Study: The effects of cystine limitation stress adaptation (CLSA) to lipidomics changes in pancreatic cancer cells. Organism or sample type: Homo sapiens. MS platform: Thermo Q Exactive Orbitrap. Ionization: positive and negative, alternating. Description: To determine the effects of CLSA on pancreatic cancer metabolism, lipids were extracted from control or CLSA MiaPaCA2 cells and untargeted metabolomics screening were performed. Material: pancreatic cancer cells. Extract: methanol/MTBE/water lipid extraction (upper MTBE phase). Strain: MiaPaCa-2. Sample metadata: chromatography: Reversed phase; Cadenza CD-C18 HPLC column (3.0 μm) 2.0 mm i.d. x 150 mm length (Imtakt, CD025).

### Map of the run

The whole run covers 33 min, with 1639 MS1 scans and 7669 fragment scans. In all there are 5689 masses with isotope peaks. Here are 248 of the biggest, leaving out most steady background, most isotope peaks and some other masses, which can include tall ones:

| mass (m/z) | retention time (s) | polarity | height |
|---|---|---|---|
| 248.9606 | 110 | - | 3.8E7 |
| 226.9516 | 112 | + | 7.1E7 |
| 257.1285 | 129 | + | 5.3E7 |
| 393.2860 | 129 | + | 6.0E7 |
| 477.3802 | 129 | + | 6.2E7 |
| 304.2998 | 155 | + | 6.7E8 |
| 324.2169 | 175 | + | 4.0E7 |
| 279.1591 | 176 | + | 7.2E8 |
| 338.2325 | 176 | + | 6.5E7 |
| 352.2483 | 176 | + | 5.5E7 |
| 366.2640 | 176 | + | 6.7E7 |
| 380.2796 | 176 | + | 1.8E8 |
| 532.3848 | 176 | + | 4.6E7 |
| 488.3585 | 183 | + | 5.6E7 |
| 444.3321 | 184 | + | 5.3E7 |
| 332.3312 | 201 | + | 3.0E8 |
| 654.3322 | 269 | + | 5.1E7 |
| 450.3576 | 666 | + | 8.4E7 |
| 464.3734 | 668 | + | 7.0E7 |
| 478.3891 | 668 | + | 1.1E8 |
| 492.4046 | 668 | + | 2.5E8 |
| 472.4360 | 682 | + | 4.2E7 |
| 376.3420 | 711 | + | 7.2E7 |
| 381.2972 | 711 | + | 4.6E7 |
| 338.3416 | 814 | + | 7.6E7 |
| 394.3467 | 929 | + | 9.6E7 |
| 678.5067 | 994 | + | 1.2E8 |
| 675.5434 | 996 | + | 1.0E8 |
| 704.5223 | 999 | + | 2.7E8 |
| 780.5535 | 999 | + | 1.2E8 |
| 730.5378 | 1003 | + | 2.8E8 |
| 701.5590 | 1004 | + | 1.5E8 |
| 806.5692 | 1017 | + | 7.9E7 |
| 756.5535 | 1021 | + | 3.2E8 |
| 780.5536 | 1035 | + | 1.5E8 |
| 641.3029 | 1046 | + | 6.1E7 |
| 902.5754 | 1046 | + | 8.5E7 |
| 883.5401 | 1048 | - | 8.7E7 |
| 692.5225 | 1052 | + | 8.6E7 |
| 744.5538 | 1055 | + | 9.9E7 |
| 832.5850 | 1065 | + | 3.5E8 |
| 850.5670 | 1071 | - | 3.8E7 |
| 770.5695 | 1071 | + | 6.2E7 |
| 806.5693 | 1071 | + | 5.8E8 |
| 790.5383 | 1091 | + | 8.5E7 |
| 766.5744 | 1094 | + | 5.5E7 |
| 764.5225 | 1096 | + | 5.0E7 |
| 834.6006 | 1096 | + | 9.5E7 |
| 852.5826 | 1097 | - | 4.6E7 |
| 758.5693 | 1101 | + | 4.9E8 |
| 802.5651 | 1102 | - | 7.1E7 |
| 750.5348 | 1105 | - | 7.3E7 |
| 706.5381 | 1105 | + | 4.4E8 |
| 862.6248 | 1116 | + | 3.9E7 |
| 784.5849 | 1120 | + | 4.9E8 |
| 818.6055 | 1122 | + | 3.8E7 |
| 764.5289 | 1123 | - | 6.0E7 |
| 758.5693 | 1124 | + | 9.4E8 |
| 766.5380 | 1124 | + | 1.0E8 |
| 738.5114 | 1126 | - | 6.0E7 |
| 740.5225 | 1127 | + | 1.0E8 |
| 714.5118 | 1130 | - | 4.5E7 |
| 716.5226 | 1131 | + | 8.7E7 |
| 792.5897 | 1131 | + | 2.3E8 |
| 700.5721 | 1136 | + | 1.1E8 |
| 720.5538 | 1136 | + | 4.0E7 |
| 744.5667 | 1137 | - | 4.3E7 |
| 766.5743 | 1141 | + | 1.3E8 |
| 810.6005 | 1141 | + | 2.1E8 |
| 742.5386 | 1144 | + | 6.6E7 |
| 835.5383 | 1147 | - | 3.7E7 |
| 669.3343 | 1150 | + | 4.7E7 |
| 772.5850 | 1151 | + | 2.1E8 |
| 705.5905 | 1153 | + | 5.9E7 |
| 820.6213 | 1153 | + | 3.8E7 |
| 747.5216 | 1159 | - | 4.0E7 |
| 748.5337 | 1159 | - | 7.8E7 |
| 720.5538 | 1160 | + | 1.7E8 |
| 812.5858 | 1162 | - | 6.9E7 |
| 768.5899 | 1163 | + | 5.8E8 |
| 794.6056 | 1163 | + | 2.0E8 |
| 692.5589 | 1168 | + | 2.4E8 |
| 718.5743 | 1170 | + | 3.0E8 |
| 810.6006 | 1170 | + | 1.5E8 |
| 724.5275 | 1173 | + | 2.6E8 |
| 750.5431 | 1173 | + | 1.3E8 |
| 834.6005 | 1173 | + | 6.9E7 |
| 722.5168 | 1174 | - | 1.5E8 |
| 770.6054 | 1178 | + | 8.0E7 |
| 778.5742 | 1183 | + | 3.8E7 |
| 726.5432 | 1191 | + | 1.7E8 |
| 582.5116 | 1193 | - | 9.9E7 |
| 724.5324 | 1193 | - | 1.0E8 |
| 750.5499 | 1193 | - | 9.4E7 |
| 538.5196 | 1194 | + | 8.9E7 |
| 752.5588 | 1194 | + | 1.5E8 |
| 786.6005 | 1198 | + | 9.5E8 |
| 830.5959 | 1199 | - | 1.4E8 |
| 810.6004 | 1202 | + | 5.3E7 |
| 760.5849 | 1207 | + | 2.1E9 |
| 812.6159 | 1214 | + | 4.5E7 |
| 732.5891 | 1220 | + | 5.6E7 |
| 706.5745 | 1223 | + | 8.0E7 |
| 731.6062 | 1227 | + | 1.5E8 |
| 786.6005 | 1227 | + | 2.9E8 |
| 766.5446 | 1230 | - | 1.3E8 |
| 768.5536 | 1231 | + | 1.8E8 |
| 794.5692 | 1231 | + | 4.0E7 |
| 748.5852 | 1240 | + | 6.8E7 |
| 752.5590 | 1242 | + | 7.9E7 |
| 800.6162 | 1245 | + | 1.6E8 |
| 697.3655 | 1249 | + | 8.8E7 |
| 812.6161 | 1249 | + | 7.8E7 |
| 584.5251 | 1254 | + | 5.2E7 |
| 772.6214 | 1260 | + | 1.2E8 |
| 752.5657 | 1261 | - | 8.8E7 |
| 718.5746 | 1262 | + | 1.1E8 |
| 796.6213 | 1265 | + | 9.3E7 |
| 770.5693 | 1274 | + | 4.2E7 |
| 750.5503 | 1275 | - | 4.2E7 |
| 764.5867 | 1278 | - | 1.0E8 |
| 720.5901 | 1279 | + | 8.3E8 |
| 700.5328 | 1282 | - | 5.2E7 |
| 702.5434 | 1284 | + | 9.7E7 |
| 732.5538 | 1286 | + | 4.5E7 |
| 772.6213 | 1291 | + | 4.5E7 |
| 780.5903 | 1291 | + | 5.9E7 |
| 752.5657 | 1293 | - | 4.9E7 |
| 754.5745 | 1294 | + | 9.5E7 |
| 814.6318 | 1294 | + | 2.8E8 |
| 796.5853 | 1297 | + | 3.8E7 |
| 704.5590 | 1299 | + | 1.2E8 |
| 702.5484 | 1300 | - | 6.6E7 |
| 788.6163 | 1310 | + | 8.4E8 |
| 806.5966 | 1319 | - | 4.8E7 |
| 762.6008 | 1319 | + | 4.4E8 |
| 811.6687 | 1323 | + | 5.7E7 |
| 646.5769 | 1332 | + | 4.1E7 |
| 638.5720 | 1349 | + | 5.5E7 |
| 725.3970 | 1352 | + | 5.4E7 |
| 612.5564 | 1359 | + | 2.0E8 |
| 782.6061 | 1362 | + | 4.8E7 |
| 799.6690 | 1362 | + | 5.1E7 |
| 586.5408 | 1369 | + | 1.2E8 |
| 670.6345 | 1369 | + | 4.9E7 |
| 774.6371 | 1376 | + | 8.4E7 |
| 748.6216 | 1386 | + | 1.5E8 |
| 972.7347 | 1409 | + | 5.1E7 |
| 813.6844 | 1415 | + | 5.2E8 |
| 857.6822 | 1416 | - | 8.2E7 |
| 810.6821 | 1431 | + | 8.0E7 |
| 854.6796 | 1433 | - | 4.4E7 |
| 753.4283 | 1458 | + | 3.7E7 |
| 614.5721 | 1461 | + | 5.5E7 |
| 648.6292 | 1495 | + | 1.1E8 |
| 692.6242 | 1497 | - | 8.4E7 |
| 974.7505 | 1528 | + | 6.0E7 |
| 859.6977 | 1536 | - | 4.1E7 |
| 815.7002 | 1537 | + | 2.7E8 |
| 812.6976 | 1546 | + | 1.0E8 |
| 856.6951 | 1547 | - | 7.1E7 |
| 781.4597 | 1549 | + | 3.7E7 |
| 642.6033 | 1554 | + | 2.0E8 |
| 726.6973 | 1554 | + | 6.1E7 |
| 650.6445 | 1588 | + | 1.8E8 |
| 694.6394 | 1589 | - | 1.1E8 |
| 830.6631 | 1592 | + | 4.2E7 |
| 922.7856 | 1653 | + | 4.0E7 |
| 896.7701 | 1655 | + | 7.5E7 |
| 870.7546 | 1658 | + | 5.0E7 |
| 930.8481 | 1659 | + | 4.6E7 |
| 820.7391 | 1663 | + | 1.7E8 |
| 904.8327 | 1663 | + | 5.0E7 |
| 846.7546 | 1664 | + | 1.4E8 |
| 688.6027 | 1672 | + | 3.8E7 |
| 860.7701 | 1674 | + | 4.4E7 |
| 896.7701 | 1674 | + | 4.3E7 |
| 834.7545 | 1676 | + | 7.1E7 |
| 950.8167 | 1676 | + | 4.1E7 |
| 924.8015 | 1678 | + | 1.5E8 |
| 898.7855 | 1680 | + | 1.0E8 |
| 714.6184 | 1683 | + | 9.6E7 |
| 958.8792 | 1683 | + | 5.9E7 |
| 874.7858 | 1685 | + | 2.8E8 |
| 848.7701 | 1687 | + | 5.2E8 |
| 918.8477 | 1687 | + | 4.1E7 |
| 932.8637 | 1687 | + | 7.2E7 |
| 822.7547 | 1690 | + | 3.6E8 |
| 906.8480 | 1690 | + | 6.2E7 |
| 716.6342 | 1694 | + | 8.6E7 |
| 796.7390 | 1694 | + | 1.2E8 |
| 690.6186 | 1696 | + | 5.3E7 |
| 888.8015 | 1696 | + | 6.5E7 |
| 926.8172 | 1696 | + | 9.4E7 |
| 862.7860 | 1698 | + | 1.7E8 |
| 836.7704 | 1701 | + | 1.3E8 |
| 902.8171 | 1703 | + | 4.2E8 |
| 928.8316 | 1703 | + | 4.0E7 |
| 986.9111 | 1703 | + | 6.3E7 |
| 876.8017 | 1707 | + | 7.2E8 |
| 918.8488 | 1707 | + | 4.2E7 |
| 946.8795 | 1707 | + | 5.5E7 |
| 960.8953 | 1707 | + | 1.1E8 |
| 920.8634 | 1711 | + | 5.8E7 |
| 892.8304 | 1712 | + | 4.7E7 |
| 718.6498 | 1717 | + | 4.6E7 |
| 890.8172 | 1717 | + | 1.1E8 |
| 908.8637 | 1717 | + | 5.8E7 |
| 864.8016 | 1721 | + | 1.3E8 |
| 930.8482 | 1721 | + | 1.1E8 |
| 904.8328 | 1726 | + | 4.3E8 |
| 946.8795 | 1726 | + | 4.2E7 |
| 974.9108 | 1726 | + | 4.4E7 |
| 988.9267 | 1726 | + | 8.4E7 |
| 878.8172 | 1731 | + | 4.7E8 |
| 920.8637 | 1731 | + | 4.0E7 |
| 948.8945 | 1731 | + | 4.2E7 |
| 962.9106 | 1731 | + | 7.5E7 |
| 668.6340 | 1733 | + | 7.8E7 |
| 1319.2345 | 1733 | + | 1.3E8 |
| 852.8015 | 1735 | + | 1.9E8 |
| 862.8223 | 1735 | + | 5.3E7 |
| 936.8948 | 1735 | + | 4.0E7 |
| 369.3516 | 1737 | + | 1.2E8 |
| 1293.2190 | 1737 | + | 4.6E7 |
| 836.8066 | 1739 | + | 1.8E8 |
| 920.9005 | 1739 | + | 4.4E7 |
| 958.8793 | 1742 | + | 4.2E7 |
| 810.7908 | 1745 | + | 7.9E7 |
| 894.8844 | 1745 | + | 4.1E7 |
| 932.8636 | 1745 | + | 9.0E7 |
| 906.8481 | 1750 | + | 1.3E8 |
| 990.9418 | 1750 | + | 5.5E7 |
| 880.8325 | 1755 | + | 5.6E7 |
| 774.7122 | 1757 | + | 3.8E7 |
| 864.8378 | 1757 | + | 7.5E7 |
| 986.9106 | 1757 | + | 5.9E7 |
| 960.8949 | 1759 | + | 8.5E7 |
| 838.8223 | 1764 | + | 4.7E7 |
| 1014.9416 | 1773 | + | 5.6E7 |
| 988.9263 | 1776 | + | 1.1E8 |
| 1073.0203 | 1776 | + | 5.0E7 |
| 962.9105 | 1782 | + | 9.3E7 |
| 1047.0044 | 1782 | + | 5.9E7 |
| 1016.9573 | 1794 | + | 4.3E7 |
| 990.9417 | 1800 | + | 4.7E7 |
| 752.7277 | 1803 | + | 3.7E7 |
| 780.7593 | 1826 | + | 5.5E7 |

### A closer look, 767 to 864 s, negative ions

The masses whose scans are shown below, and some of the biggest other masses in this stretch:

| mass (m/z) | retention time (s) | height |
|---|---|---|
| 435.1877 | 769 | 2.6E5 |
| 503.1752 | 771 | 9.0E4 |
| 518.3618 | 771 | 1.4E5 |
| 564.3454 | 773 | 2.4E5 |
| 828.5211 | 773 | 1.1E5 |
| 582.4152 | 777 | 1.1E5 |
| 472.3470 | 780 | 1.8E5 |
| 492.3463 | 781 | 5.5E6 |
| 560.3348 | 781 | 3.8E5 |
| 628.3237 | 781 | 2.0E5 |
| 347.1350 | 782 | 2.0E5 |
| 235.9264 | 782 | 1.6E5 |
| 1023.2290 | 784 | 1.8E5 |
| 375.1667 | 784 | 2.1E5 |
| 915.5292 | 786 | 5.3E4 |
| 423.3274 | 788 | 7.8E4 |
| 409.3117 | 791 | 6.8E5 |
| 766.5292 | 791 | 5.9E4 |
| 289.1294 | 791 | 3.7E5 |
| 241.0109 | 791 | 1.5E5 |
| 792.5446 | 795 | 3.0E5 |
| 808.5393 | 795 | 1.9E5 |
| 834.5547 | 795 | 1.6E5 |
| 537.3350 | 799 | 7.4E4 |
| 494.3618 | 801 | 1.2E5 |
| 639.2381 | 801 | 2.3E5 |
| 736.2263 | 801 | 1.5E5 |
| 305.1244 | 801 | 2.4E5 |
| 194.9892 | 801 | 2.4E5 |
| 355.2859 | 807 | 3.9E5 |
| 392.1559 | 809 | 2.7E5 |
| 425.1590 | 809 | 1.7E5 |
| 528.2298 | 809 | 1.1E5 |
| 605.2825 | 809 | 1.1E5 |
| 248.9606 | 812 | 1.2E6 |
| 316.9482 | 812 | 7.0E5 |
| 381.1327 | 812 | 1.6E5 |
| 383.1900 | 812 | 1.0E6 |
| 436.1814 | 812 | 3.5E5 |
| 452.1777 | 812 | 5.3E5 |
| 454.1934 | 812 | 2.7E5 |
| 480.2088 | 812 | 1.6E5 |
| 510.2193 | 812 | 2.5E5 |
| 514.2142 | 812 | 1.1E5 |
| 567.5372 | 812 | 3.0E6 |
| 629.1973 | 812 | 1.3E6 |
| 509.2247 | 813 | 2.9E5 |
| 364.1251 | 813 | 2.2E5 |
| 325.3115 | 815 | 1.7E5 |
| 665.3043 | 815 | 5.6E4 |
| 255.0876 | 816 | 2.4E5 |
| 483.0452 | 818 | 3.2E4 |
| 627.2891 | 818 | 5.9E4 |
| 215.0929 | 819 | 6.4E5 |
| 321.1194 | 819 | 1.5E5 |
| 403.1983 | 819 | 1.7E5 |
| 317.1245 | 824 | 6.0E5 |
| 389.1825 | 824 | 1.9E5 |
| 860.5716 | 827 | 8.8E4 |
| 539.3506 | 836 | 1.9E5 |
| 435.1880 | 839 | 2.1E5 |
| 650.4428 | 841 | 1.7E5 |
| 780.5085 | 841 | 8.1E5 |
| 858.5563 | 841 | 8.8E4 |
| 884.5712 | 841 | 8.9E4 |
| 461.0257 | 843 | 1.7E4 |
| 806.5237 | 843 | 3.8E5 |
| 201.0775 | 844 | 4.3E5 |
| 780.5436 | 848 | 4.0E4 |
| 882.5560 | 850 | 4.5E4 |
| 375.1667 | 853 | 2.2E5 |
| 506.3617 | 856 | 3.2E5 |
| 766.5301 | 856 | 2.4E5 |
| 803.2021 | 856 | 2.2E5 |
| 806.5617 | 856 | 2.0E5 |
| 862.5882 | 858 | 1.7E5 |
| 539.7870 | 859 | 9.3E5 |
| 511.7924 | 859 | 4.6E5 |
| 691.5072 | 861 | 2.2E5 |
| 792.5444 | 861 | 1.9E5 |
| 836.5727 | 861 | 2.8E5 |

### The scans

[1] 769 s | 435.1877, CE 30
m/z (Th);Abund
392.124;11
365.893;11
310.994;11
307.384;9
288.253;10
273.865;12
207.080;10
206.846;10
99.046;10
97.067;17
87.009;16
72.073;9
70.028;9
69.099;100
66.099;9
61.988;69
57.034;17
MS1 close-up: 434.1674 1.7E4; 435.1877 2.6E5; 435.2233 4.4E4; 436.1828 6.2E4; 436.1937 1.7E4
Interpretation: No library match. No confident formula. Low-mass fragments fit 87.009 C3H3O3-, 57.034 C3H5O-.

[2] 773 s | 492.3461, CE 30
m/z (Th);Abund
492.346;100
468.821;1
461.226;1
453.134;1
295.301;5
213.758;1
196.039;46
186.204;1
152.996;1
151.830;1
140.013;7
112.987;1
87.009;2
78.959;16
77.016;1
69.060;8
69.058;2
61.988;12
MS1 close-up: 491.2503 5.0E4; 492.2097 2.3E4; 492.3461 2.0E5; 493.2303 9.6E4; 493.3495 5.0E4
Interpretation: The ion is C25H51NO6P-. Class: Glycerophospholipids.
Fragment ions:
- 78.959 O3P-
- 87.009 C3H3O3-
- 140.013 C2H7NO4P-
- 196.039 C5H11NO5P-
- 295.301 C20H39O- (loss of C5H12NO5P)
- 492.346 precursor

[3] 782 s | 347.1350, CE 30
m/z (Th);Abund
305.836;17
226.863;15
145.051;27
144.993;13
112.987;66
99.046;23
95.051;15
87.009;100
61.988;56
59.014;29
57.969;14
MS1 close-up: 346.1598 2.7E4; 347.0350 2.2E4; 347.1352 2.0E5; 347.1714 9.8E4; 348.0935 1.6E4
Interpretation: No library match. No confident formula. Low-mass fragments fit 87.009 C3H3O3-, 59.014 C2H3O2-.

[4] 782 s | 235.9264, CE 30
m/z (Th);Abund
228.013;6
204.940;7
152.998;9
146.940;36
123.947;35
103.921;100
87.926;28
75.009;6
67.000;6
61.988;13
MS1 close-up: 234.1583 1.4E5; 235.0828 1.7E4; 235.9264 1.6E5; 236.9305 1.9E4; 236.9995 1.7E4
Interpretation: Reads as inorganic or metal-containing ion.

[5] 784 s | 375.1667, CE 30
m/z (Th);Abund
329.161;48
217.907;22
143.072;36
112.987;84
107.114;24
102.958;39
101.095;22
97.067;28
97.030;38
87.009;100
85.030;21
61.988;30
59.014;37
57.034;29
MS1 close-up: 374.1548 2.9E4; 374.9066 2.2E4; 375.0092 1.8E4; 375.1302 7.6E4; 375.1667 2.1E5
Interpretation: Tentative composition C17H27O9-. This spectrum alone may not be enough to confirm it.
Fragment ions:
- 57.034 C3H5O-
- 59.014 C2H3O2-
- 85.030 C4H5O2-
- 87.009 C3H3O3-
- 97.030 C5H5O2-
- 97.067 C6H9O-
- 143.072 C7H11O3-
- 329.161 C16H25O7- (loss of CH2O2)

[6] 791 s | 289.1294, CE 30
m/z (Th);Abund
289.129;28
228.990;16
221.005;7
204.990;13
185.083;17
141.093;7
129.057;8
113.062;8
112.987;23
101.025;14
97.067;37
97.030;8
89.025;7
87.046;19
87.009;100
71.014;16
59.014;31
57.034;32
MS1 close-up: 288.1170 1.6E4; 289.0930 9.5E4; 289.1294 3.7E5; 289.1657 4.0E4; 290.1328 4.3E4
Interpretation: Tentative composition C13H21O7-.
Fragment ions:
- 57.034 C3H5O-
- 59.014 C2H3O2-
- 71.014 C3H3O2-
- 87.009 C3H3O3-
- 87.046 C4H7O2-
- 89.025 C3H5O3-
- 97.030 C5H5O2- (loss of C8H16O5)
- 97.067 C6H9O- (loss of C7H12O6)
- 101.025 C4H5O3- (loss of C9H16O4)
- 113.062 C6H9O2- (loss of C7H12O5)
- 141.093 C8H13O2- (loss of C5H8O5)
- 185.083 C9H13O4- (loss of C4H8O3)
- 289.129 precursor

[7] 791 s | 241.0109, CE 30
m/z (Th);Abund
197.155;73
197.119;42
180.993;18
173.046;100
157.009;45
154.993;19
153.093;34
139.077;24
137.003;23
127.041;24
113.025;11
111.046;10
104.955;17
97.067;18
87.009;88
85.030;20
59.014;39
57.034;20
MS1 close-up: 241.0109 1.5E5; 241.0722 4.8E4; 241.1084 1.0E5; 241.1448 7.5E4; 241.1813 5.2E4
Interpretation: Tentative composition C6H4F7O2-. This spectrum alone may not be enough to confirm it. Some main peaks are unassigned, so the spectrum may be mixed. The spectrum may be mixed.

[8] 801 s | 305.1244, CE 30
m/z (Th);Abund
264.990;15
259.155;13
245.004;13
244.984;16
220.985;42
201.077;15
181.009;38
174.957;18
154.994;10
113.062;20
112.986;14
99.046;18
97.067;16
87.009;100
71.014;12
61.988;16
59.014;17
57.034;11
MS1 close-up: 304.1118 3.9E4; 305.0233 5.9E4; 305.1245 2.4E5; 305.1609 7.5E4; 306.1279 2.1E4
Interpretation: Tentative composition C13H21O8-. Another ion of the same compound would help confirm this.
Fragment ions:
- 57.034 C3H5O-
- 59.014 C2H3O2-
- 71.014 C3H3O2-
- 87.009 C3H3O3-
- 97.067 C6H9O-
- 99.046 C5H7O2-
- 113.062 C6H9O2- (loss of C7H12O6)
- 201.077 C9H13O5- (loss of C4H8O3)

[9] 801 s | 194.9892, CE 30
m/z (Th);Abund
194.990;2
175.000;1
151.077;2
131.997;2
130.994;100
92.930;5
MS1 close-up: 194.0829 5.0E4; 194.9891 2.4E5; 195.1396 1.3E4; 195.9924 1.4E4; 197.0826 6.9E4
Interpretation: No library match. Candidate ion formulas, none certain: C5H8O4PS- 0.16.

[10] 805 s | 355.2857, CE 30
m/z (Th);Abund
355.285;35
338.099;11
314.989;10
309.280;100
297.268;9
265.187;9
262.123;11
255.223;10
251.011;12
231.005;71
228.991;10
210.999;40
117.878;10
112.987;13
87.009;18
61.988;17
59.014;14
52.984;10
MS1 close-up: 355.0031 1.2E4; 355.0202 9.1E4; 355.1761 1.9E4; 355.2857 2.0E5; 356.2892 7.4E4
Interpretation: The ion is C21H39O4-.

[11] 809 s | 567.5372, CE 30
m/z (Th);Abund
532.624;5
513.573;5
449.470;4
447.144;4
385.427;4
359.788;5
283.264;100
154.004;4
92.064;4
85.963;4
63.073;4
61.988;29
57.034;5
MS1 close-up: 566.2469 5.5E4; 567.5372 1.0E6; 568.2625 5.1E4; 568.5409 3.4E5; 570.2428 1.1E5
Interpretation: The ion is C36H71O4-. A better scan would help confirm this.
Fragment ions:
- 57.034 C3H5O-
- 283.264 C18H35O2-

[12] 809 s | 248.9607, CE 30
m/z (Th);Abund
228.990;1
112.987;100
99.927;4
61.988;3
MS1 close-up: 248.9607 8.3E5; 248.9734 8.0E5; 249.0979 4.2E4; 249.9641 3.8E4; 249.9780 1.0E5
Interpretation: Reads as inorganic or metal-containing ion. The spectrum may be mixed.

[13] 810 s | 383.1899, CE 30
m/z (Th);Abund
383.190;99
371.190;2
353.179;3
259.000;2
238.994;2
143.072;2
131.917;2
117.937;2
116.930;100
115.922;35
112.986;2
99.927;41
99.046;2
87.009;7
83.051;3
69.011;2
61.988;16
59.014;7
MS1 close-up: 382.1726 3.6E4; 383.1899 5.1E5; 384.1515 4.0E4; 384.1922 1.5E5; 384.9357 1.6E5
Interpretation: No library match. No confident formula. Low-mass fragments fit 87.009 C3H3O3-, 59.014 C2H3O2-.

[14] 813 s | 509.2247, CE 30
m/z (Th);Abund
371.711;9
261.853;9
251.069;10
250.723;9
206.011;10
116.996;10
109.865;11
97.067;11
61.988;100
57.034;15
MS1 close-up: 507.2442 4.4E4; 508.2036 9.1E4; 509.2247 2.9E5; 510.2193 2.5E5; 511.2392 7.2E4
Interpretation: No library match. No confident formula. Low-mass fragments fit 97.067 C6H9O-, 57.034 C3H5O-.

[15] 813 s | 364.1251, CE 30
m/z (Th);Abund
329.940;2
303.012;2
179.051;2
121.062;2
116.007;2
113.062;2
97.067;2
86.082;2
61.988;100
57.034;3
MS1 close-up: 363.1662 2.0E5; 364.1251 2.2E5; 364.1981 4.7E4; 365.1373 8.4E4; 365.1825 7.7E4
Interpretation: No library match. Candidate ion formulas, none certain: C14H22NO10- 0.82.

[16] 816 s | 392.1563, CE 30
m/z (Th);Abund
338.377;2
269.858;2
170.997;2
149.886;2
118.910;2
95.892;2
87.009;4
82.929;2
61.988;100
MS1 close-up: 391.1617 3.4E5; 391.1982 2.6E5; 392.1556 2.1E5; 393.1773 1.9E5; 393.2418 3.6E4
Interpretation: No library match. Candidate ion formulas, none certain: C16H26NO10- 0.82.

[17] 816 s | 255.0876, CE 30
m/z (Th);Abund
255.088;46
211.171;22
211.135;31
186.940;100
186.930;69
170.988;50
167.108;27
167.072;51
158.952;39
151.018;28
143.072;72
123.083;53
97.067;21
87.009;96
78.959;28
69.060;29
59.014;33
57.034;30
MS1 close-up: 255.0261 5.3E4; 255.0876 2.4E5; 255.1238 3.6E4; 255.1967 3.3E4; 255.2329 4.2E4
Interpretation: Tentative composition C12H15O6-.

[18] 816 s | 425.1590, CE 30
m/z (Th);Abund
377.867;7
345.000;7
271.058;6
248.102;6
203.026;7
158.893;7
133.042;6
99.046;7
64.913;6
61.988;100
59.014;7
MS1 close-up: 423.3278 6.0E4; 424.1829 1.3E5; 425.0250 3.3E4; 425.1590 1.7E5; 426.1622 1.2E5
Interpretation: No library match. No confident formula. Low-mass fragments fit 59.014 C2H3O2-.

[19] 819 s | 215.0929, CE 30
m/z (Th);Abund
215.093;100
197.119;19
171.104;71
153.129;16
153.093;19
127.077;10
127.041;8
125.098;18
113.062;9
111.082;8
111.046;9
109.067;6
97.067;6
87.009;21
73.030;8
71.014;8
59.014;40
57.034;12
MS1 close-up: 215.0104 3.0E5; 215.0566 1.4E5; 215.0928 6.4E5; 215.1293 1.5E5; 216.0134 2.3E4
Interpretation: Tentative composition C10H15O5-.
Fragment ions:
- 57.034 C3H5O- (loss of C7H10O4)
- 59.014 C2H3O2- (loss of C8H12O3)
- 71.014 C3H3O2- (loss of C7H12O3)
- 73.030 C3H5O2- (loss of C7H10O3)
- 87.009 C3H3O3- (loss of C7H12O2)
- 97.067 C6H9O- (loss of C4H6O4)
- 109.067 C7H9O- (loss of C3H6O4)
- 111.046 C6H7O2- (loss of C4H8O3)
- 111.082 C7H11O- (loss of C3H4O4)
- 113.062 C6H9O2- (loss of C4H6O3)
- 125.098 C8H13O- (loss of C2H2O4)
- 127.041 C6H7O3- (loss of C4H8O2)
- 127.077 C7H11O2- (loss of C3H4O3)
- 153.093 C9H13O2- (loss of CH2O3)
- 171.104 C9H15O3- (loss of CO2)
- 215.093 precursor

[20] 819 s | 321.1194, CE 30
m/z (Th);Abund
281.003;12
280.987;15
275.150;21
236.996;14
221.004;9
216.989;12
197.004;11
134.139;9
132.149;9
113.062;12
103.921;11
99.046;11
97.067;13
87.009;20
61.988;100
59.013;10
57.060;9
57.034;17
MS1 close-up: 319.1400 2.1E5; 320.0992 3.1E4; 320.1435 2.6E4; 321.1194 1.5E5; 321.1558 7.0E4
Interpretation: Tentative composition C13H21O9-. Another ion of the same compound would help confirm this. Some main peaks are unassigned, so the spectrum may be mixed.

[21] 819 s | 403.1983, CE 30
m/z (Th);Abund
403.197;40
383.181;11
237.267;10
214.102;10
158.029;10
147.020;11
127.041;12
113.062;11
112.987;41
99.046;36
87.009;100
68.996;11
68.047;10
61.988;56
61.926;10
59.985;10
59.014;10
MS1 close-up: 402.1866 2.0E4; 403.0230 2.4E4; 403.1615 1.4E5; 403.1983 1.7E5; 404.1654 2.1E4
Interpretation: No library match. No confident formula. Low-mass fragments fit 87.009 C3H3O3-, 59.014 C2H3O2-. The spectrum may be mixed.

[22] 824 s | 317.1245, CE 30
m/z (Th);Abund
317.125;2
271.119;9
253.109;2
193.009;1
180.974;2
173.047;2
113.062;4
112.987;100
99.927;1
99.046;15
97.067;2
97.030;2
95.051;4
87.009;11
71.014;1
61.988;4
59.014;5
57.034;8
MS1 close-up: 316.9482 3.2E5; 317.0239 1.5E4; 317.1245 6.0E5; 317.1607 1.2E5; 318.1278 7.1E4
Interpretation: Tentative composition C14H21O8-. Another ion of the same compound would help confirm this.

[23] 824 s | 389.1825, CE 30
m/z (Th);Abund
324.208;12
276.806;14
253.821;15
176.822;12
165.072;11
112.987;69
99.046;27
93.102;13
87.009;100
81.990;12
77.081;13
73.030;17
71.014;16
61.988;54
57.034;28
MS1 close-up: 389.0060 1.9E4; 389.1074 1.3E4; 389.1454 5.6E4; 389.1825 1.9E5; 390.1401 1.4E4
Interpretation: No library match. No confident formula. Low-mass fragments fit 165.072 C13H9-, 87.009 C3H3O3-, 73.030 C3H5O2-, 71.014 C3H3O2-, 57.034 C3H5O-.

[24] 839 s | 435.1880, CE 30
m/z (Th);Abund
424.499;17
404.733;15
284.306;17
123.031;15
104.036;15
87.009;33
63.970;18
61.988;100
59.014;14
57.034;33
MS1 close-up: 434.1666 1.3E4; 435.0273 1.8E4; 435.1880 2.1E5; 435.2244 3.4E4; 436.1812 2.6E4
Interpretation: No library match. Candidate ion formulas, none certain: C20H27N4O7- 0.23. Low-mass fragments fit 104.036 C3H6NO3-, 87.009 C3H3O3-, 59.014 C2H3O2-, 57.034 C3H5O-.

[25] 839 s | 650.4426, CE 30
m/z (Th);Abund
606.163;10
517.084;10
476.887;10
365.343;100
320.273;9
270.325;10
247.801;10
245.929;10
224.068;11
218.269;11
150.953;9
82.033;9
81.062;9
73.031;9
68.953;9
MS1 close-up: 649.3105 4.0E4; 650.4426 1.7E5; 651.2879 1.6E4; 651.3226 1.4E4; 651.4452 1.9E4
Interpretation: Tentatively the lipid LPC 24:1 (C32H64NO7P, [M+HCOO]-). A better scan would help confirm this.
Fragment ions:
- 224.068 C11H12O5-•
- 365.343 C24H45O2-

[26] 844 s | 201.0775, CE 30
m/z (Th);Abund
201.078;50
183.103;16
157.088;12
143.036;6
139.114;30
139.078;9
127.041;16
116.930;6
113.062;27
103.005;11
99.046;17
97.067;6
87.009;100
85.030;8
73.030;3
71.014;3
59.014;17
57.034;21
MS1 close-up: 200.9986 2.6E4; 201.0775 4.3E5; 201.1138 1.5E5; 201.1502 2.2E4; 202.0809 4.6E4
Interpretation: Tentative composition C9H13O5-.
Fragment ions:
- 57.034 C3H5O- (loss of C6H8O4)
- 59.014 C2H3O2- (loss of C7H10O3)
- 85.030 C4H5O2- (loss of C5H8O3)
- 87.009 C3H3O3- (loss of C6H10O2)
- 97.067 C6H9O- (loss of C3H4O4)
- 99.046 C5H7O2- (loss of C4H6O3)
- 103.005 C3H3O4- (loss of C6H10O)
- 113.062 C6H9O2- (loss of C3H4O3)
- 127.041 C6H7O3- (loss of C3H6O2)
- 139.078 C8H11O2- (loss of CH2O3)
- 143.036 C6H7O4- (loss of C3H6O)
- 157.088 C8H13O3- (loss of CO2)
- 201.078 precursor

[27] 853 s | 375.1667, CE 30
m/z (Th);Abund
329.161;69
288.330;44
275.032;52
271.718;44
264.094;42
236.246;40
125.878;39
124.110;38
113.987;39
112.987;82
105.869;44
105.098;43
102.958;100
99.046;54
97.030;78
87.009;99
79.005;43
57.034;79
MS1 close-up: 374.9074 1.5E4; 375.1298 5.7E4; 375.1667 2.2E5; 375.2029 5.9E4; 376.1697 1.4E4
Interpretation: Tentative composition C17H27O9-. A better scan would help confirm this. Some main peaks are unassigned, so the spectrum may be mixed.

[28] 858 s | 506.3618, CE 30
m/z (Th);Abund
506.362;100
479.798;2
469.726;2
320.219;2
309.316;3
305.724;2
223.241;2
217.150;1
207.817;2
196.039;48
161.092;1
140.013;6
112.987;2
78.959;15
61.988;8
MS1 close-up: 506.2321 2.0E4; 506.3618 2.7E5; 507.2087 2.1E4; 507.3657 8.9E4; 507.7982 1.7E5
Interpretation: The ion is C26H53NO6P-.
Fragment ions:
- 78.959 O3P-
- 140.013 C2H7NO4P-
- 196.039 C5H11NO5P-
- 309.316 C21H41O- (loss of C5H12NO5P)
- 506.362 precursor

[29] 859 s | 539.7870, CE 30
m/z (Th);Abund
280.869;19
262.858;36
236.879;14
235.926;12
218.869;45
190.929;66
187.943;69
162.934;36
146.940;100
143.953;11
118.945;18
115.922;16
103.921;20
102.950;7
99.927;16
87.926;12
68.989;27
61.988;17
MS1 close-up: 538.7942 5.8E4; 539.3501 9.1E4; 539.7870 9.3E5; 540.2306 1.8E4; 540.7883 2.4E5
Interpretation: Reads as inorganic or metal-containing ion.

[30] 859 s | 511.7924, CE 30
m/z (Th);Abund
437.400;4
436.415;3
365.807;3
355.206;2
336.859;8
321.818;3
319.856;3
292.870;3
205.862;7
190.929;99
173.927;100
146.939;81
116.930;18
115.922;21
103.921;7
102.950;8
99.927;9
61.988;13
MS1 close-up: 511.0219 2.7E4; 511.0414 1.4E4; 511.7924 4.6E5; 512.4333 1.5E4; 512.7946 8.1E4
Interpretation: Reads as inorganic or metal-containing ion.

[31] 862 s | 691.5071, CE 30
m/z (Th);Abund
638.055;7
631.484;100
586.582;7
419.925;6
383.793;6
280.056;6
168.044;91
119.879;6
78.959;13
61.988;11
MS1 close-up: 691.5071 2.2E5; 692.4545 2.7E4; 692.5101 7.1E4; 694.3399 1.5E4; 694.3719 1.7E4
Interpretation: Level 3: SM 30:1;O2 | C35H71N2O6P | [M+HCOO]-. Only the total of carbons and double bonds is known.
Fragment ions:
- 78.959 O3P-
- 168.044 C4H11NO4P-
- 631.484 C34H68N2O6P- (loss of C2H4O2)

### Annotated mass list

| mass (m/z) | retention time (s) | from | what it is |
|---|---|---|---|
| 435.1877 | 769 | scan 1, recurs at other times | no label (perhaps background, or a peak's tail) |
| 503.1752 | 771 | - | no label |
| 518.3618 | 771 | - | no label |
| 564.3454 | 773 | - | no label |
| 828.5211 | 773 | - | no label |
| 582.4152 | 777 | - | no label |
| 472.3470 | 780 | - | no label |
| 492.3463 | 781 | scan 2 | C25H51NO6P- |
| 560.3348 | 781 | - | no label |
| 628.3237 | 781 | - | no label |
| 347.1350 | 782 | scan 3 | no label |
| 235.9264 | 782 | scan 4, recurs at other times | probably an inorganic or metal-containing ion (perhaps background, or a peak's tail) |
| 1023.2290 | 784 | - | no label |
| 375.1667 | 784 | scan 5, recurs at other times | tentatively C17H27O9- (perhaps background, or a peak's tail) |
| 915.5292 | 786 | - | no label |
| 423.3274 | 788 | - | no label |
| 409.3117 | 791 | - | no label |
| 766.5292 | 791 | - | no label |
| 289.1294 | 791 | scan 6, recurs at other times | tentatively C13H21O7- (perhaps background, or a peak's tail) |
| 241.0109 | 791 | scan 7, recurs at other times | tentatively C6H4F7O2- (the spectrum may be mixed) (perhaps background, or a peak's tail) |
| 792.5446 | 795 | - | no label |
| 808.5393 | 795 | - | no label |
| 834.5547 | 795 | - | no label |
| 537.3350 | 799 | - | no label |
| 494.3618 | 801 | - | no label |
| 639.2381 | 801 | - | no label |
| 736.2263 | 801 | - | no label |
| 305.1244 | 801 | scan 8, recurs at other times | tentatively C13H21O8- (perhaps background, or a peak's tail) |
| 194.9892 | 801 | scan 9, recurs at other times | no label (perhaps background, or a peak's tail) |
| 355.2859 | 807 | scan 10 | probably C21H39O4- |
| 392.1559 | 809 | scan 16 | no label |
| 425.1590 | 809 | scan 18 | no label |
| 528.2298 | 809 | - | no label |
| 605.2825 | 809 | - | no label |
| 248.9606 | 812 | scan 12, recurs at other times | probably an inorganic or metal-containing ion (perhaps background, or a peak's tail) |
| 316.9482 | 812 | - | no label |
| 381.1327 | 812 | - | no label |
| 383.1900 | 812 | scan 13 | no label |
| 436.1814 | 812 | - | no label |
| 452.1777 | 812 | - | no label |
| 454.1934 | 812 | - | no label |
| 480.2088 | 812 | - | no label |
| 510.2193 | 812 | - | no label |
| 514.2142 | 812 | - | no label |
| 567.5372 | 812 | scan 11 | probably C36H71O4- |
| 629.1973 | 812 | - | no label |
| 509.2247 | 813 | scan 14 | no label |
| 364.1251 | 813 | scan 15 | no label |
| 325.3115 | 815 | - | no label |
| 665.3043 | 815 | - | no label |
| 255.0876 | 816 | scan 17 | tentatively C12H15O6- |
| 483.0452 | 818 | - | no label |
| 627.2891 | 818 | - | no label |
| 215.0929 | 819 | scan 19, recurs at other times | tentatively C10H15O5- (perhaps background, or a peak's tail) |
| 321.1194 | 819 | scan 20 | tentatively C13H21O9- (the spectrum may be mixed) |
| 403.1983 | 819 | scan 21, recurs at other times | no label (perhaps background, or a peak's tail) |
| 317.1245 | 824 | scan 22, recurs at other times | tentatively C14H21O8- (perhaps background, or a peak's tail) |
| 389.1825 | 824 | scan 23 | no label |
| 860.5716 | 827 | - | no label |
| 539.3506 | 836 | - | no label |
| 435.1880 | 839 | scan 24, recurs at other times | no label (perhaps background, or a peak's tail) |
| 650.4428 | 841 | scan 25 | tentatively LPC 24:1, C32H64NO7P [M+HCOO]- |
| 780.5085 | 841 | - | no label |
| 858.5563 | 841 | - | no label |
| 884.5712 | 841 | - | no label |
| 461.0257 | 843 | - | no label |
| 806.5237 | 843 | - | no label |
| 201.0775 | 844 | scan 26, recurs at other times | tentatively C9H13O5- (perhaps background, or a peak's tail) |
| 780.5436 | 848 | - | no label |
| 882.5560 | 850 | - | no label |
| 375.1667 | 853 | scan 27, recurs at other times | tentatively C17H27O9- (the spectrum may be mixed) (perhaps background, or a peak's tail) |
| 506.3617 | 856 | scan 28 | C26H53NO6P- |
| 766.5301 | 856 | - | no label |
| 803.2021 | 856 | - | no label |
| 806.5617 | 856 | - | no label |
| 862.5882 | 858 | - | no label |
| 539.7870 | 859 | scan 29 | probably an inorganic or metal-containing ion |
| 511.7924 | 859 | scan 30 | probably an inorganic or metal-containing ion |
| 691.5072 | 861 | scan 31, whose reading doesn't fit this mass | no label |
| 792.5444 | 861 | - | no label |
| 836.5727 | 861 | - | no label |